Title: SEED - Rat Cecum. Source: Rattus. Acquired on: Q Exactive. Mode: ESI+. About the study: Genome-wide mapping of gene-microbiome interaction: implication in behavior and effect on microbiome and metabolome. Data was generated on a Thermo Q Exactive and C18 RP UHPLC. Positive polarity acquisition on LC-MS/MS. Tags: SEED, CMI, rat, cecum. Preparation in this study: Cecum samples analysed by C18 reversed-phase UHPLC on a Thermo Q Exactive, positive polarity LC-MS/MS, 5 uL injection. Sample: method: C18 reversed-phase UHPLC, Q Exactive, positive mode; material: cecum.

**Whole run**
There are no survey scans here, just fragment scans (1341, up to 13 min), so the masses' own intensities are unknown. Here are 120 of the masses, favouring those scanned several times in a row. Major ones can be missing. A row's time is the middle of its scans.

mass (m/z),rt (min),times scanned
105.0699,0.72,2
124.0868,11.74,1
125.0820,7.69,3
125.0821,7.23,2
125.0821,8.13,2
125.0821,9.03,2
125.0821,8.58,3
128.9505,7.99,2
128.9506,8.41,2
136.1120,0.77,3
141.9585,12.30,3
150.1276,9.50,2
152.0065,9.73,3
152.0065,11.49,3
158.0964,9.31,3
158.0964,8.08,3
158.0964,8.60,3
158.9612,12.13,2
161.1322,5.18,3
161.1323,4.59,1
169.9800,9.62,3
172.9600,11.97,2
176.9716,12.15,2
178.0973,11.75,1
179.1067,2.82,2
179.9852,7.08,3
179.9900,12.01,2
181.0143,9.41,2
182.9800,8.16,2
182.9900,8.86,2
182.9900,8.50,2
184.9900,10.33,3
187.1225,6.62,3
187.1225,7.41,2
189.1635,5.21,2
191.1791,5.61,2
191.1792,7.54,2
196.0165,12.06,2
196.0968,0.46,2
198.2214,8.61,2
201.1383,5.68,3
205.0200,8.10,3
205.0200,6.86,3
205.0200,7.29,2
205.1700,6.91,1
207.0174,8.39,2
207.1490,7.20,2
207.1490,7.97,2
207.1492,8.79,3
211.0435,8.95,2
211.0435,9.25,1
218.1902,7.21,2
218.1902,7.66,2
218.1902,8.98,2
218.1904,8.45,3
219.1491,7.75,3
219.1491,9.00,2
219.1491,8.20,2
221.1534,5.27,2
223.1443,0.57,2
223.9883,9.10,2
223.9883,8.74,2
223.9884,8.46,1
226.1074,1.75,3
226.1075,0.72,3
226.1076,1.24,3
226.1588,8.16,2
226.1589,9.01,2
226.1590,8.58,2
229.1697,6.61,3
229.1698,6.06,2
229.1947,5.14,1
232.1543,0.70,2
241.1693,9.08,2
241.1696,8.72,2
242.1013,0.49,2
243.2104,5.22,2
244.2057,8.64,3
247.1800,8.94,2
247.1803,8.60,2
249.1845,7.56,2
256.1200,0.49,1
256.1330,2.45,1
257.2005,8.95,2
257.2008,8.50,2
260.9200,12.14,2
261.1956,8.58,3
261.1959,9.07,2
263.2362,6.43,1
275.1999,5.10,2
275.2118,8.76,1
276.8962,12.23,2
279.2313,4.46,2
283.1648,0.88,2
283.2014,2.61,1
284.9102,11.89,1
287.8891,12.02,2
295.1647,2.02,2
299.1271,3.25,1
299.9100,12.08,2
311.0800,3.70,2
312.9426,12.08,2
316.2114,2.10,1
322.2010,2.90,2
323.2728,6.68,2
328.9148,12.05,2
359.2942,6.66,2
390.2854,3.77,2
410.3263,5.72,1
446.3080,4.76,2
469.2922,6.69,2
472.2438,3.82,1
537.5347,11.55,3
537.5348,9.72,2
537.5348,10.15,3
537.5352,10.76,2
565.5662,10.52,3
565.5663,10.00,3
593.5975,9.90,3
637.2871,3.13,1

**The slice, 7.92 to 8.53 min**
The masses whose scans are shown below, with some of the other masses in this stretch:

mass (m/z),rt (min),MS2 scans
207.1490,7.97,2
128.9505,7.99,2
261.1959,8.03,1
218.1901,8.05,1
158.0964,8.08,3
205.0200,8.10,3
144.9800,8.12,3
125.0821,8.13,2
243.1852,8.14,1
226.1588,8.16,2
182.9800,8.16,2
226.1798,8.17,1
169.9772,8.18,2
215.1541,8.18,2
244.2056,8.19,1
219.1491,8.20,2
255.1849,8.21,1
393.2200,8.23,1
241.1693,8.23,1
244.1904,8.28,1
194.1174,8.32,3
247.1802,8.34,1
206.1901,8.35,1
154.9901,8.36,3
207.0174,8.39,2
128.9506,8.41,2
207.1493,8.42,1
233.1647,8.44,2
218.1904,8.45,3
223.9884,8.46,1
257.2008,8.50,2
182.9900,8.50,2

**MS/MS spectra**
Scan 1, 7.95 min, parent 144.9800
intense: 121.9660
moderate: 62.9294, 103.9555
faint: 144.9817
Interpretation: Likely inorganic or metal-containing ion. A better scan would help confirm this.

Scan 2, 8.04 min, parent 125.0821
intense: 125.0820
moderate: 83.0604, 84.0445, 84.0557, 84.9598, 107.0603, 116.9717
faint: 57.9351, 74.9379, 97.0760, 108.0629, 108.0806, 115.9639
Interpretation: Best ion formula, uncertain: C5H9N4+.

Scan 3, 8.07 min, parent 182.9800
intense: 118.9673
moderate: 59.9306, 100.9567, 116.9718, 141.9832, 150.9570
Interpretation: Likely inorganic or metal-containing ion.

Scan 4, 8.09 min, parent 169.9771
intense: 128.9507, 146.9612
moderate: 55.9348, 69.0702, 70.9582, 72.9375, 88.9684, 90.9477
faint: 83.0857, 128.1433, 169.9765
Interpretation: Likely inorganic or metal-containing ion.

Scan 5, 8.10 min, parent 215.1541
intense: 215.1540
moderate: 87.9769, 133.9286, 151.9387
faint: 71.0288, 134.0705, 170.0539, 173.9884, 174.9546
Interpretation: Likely inorganic or metal-containing ion.

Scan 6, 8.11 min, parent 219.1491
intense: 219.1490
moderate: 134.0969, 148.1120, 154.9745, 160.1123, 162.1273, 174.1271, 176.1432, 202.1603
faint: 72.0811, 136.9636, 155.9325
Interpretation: Likely formula C13H18N2O ([M+H]+, ion C13H19N2O+).
Annotated peaks: 219.1490 C13H19N2O+ precursor | 176.1432 C12H18N+ | 174.1271 C12H16N+ | 162.1273 C11H16N+ | 160.1123 C11H14N+ | 148.1120 C10H14N+ | 134.0969 C9H12N+ | 72.0811 C4H10N+

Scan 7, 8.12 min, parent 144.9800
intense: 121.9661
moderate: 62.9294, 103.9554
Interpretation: Likely inorganic or metal-containing ion. A better scan would help confirm this.

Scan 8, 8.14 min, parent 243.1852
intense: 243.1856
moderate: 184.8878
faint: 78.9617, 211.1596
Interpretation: Best ion formula, uncertain: C16H23N2+. Another ion of the same compound would help confirm this.

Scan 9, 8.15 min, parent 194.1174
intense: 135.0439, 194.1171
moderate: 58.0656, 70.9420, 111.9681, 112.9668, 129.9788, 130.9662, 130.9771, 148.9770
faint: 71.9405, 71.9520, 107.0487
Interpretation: Likely formula C11H16NO2 ([M]+, ion C11H16NO2+).

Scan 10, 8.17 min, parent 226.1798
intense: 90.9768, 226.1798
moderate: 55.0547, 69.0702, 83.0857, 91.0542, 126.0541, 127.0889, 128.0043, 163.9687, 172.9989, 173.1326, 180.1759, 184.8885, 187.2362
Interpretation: Best ion formula, uncertain: C13H24NO2+.

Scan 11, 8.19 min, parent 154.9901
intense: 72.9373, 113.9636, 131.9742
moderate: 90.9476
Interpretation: Likely inorganic or metal-containing ion.

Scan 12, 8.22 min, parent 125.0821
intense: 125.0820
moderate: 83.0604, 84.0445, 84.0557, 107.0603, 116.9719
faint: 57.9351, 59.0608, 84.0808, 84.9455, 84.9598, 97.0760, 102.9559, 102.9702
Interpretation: Best ion formula, uncertain: C5H9N4+.

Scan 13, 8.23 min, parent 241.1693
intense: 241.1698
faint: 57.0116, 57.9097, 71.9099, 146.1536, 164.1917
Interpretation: Best ion formula, uncertain: C16H21N2+. A better scan would help confirm this.

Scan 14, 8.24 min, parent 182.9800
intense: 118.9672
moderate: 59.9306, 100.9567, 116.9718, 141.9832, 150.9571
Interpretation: Likely inorganic or metal-containing ion.

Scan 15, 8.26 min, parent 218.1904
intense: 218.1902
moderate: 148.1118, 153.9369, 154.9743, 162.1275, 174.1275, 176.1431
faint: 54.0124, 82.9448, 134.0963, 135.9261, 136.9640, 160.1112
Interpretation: Best ion formula, uncertain: C15H24N+.
Chance of each structure for C15H23N [M+H]+: 3,5,5,8,8-pentamethyl-6,7-dihydronaphthalen-2-amine, Cc1cc2c(cc1N)C(C)(C)CCC2(C)C 0.21 | Myrmicarin 217, CCCc1c(CC)c2n3c1CCC3CCC2 0.15 | other 0.64
Annotated peaks: 218.1902 C15H24N+ precursor | 176.1431 C12H18N+ | 174.1275 C12H16N+ | 162.1275 C11H16N+ | 160.1112 C11H14N+ | 148.1118 C10H14N+ | 134.0963 C9H12N+

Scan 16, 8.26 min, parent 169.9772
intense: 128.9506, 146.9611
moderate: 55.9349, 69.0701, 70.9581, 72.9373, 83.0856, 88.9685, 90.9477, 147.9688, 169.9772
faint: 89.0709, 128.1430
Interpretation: Likely inorganic or metal-containing ion.

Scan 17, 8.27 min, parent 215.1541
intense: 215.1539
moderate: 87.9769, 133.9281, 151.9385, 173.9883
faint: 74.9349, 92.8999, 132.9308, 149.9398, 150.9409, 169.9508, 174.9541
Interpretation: Likely inorganic or metal-containing ion.

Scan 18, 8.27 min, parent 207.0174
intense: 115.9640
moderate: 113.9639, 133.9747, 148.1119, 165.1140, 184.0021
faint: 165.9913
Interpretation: Likely inorganic or metal-containing ion.

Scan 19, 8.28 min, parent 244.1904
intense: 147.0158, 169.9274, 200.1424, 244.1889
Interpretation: Best ion formula, uncertain: C13H26NO3+.

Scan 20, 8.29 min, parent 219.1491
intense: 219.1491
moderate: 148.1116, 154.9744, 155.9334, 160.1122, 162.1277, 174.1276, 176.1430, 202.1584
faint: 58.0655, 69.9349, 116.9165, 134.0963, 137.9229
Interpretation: Likely formula C13H18N2O ([M+H]+, ion C13H19N2O+).
Annotated peaks: 219.1491 C13H19N2O+ precursor | 176.1430 C12H18N+ | 174.1276 C12H16N+ | 162.1277 C11H16N+ | 160.1122 C11H14N+ | 148.1116 C10H14N+ | 134.0963 C9H12N+ | 58.0655 C3H8N+

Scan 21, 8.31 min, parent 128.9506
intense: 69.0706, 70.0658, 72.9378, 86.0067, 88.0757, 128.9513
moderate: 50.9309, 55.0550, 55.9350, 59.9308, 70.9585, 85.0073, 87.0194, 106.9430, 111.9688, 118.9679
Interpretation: Likely inorganic or metal-containing ion. A better scan would help confirm this.

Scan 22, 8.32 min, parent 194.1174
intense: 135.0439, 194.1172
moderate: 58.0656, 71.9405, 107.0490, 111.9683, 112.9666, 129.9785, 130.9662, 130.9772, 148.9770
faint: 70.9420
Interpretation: Likely formula C11H16NO2 ([M]+, ion C11H16NO2+).
Chance of each structure for C11H16NO2 [M]+: (4-carboxyphenyl)methyl-trimethylazanium, C[N+](C)(C)Cc1ccc(C(=O)O)cc1 0.53 | other 0.47
Annotated peaks: 194.1172 C11H16NO2+ precursor | 135.0439 C8H7O2+ | 107.0490 C7H7O+ | 58.0656 C3H8N+

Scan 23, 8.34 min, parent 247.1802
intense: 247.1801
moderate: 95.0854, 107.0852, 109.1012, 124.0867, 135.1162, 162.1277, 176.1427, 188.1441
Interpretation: Likely formula C15H22N2O ([M+H]+, ion C15H23N2O+). A better scan would help confirm this.
Annotated peaks: 247.1801 C15H23N2O+ precursor | 188.1441 C13H18N+ | 176.1427 C12H18N+ | 162.1277 C11H16N+ | 135.1162 C10H15+ | 109.1012 C8H13+ | 107.0852 C8H11+ | 95.0854 C7H11+

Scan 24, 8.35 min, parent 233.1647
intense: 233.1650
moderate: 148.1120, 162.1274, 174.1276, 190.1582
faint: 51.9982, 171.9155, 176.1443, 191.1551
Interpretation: Likely formula C14H20N2O ([M+H]+, ion C14H21N2O+).
Annotated peaks: 233.1650 C14H21N2O+ precursor | 191.1551 C12H19N2+ | 190.1582 C13H20N+ | 174.1276 C12H16N+ | 162.1274 C11H16N+ | 148.1120 C10H14N+

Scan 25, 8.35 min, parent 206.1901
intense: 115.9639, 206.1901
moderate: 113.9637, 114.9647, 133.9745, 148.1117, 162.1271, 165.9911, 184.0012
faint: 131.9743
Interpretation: Fragments with one fitting formula: 162.1271 C11H16N+, 148.1117 C10H14N+. No confident formula. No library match.

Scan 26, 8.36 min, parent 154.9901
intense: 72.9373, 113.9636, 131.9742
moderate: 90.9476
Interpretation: Likely inorganic or metal-containing ion.

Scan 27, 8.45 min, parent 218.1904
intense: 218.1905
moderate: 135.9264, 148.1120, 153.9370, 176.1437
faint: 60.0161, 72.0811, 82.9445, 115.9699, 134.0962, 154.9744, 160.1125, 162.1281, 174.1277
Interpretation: Best ion formula, uncertain: C15H24N+.
Chance of each structure for C15H23N [M+H]+: 3,5,5,8,8-pentamethyl-6,7-dihydronaphthalen-2-amine, Cc1cc2c(cc1N)C(C)(C)CCC2(C)C 0.21 | Myrmicarin 217, CCCc1c(CC)c2n3c1CCC3CCC2 0.15 | other 0.64
Annotated peaks: 218.1905 C15H24N+ precursor | 176.1437 C12H18N+ | 174.1277 C12H16N+ | 162.1281 C11H16N+ | 160.1125 C11H14N+ | 148.1120 C10H14N+ | 134.0962 C9H12N+ | 72.0811 C4H10N+

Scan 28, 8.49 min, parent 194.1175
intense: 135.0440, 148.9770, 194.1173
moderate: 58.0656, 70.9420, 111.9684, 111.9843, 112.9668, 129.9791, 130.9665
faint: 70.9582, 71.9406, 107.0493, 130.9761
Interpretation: Likely formula C11H16NO2 ([M]+, ion C11H16NO2+).

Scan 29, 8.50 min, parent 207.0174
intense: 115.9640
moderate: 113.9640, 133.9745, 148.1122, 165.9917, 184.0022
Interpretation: Likely inorganic or metal-containing ion.

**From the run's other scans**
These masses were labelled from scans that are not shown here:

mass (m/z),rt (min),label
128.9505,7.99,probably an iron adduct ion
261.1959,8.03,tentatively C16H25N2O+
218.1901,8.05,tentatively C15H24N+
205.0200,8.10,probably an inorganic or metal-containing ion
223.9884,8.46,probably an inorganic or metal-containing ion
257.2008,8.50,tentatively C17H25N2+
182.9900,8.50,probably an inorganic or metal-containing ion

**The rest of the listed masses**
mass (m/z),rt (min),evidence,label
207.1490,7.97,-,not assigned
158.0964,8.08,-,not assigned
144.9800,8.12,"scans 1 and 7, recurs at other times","probably an inorganic or metal-containing ion (perhaps background, or a peak's tail)"
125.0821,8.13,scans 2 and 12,tentatively C5H9N4+
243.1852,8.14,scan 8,tentatively C16H23N2+
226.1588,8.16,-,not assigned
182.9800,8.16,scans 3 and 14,probably an inorganic or metal-containing ion
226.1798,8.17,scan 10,tentatively C13H24NO2+
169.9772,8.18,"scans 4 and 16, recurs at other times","probably an inorganic or metal-containing ion (perhaps background, or a peak's tail)"
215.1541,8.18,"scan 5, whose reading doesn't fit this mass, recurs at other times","not assigned (perhaps background, or a peak's tail)"
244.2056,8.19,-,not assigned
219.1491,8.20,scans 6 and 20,probably C13H18N2O [M+H]+
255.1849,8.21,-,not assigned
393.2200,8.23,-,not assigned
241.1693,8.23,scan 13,tentatively C16H21N2+
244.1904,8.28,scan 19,tentatively C13H26NO3+
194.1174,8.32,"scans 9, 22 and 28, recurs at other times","probably C11H16NO2 [M]+ (perhaps background, or a peak's tail)"
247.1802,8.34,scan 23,probably C15H22N2O [M+H]+
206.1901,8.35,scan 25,not assigned
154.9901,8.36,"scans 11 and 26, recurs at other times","probably an inorganic or metal-containing ion (perhaps background, or a peak's tail)"
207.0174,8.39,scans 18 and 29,probably an inorganic or metal-containing ion
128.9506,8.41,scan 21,probably an inorganic or metal-containing ion
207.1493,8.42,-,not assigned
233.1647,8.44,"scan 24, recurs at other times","probably C14H20N2O [M+H]+ (perhaps background, or a peak's tail)"
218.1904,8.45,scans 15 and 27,tentatively C15H24N+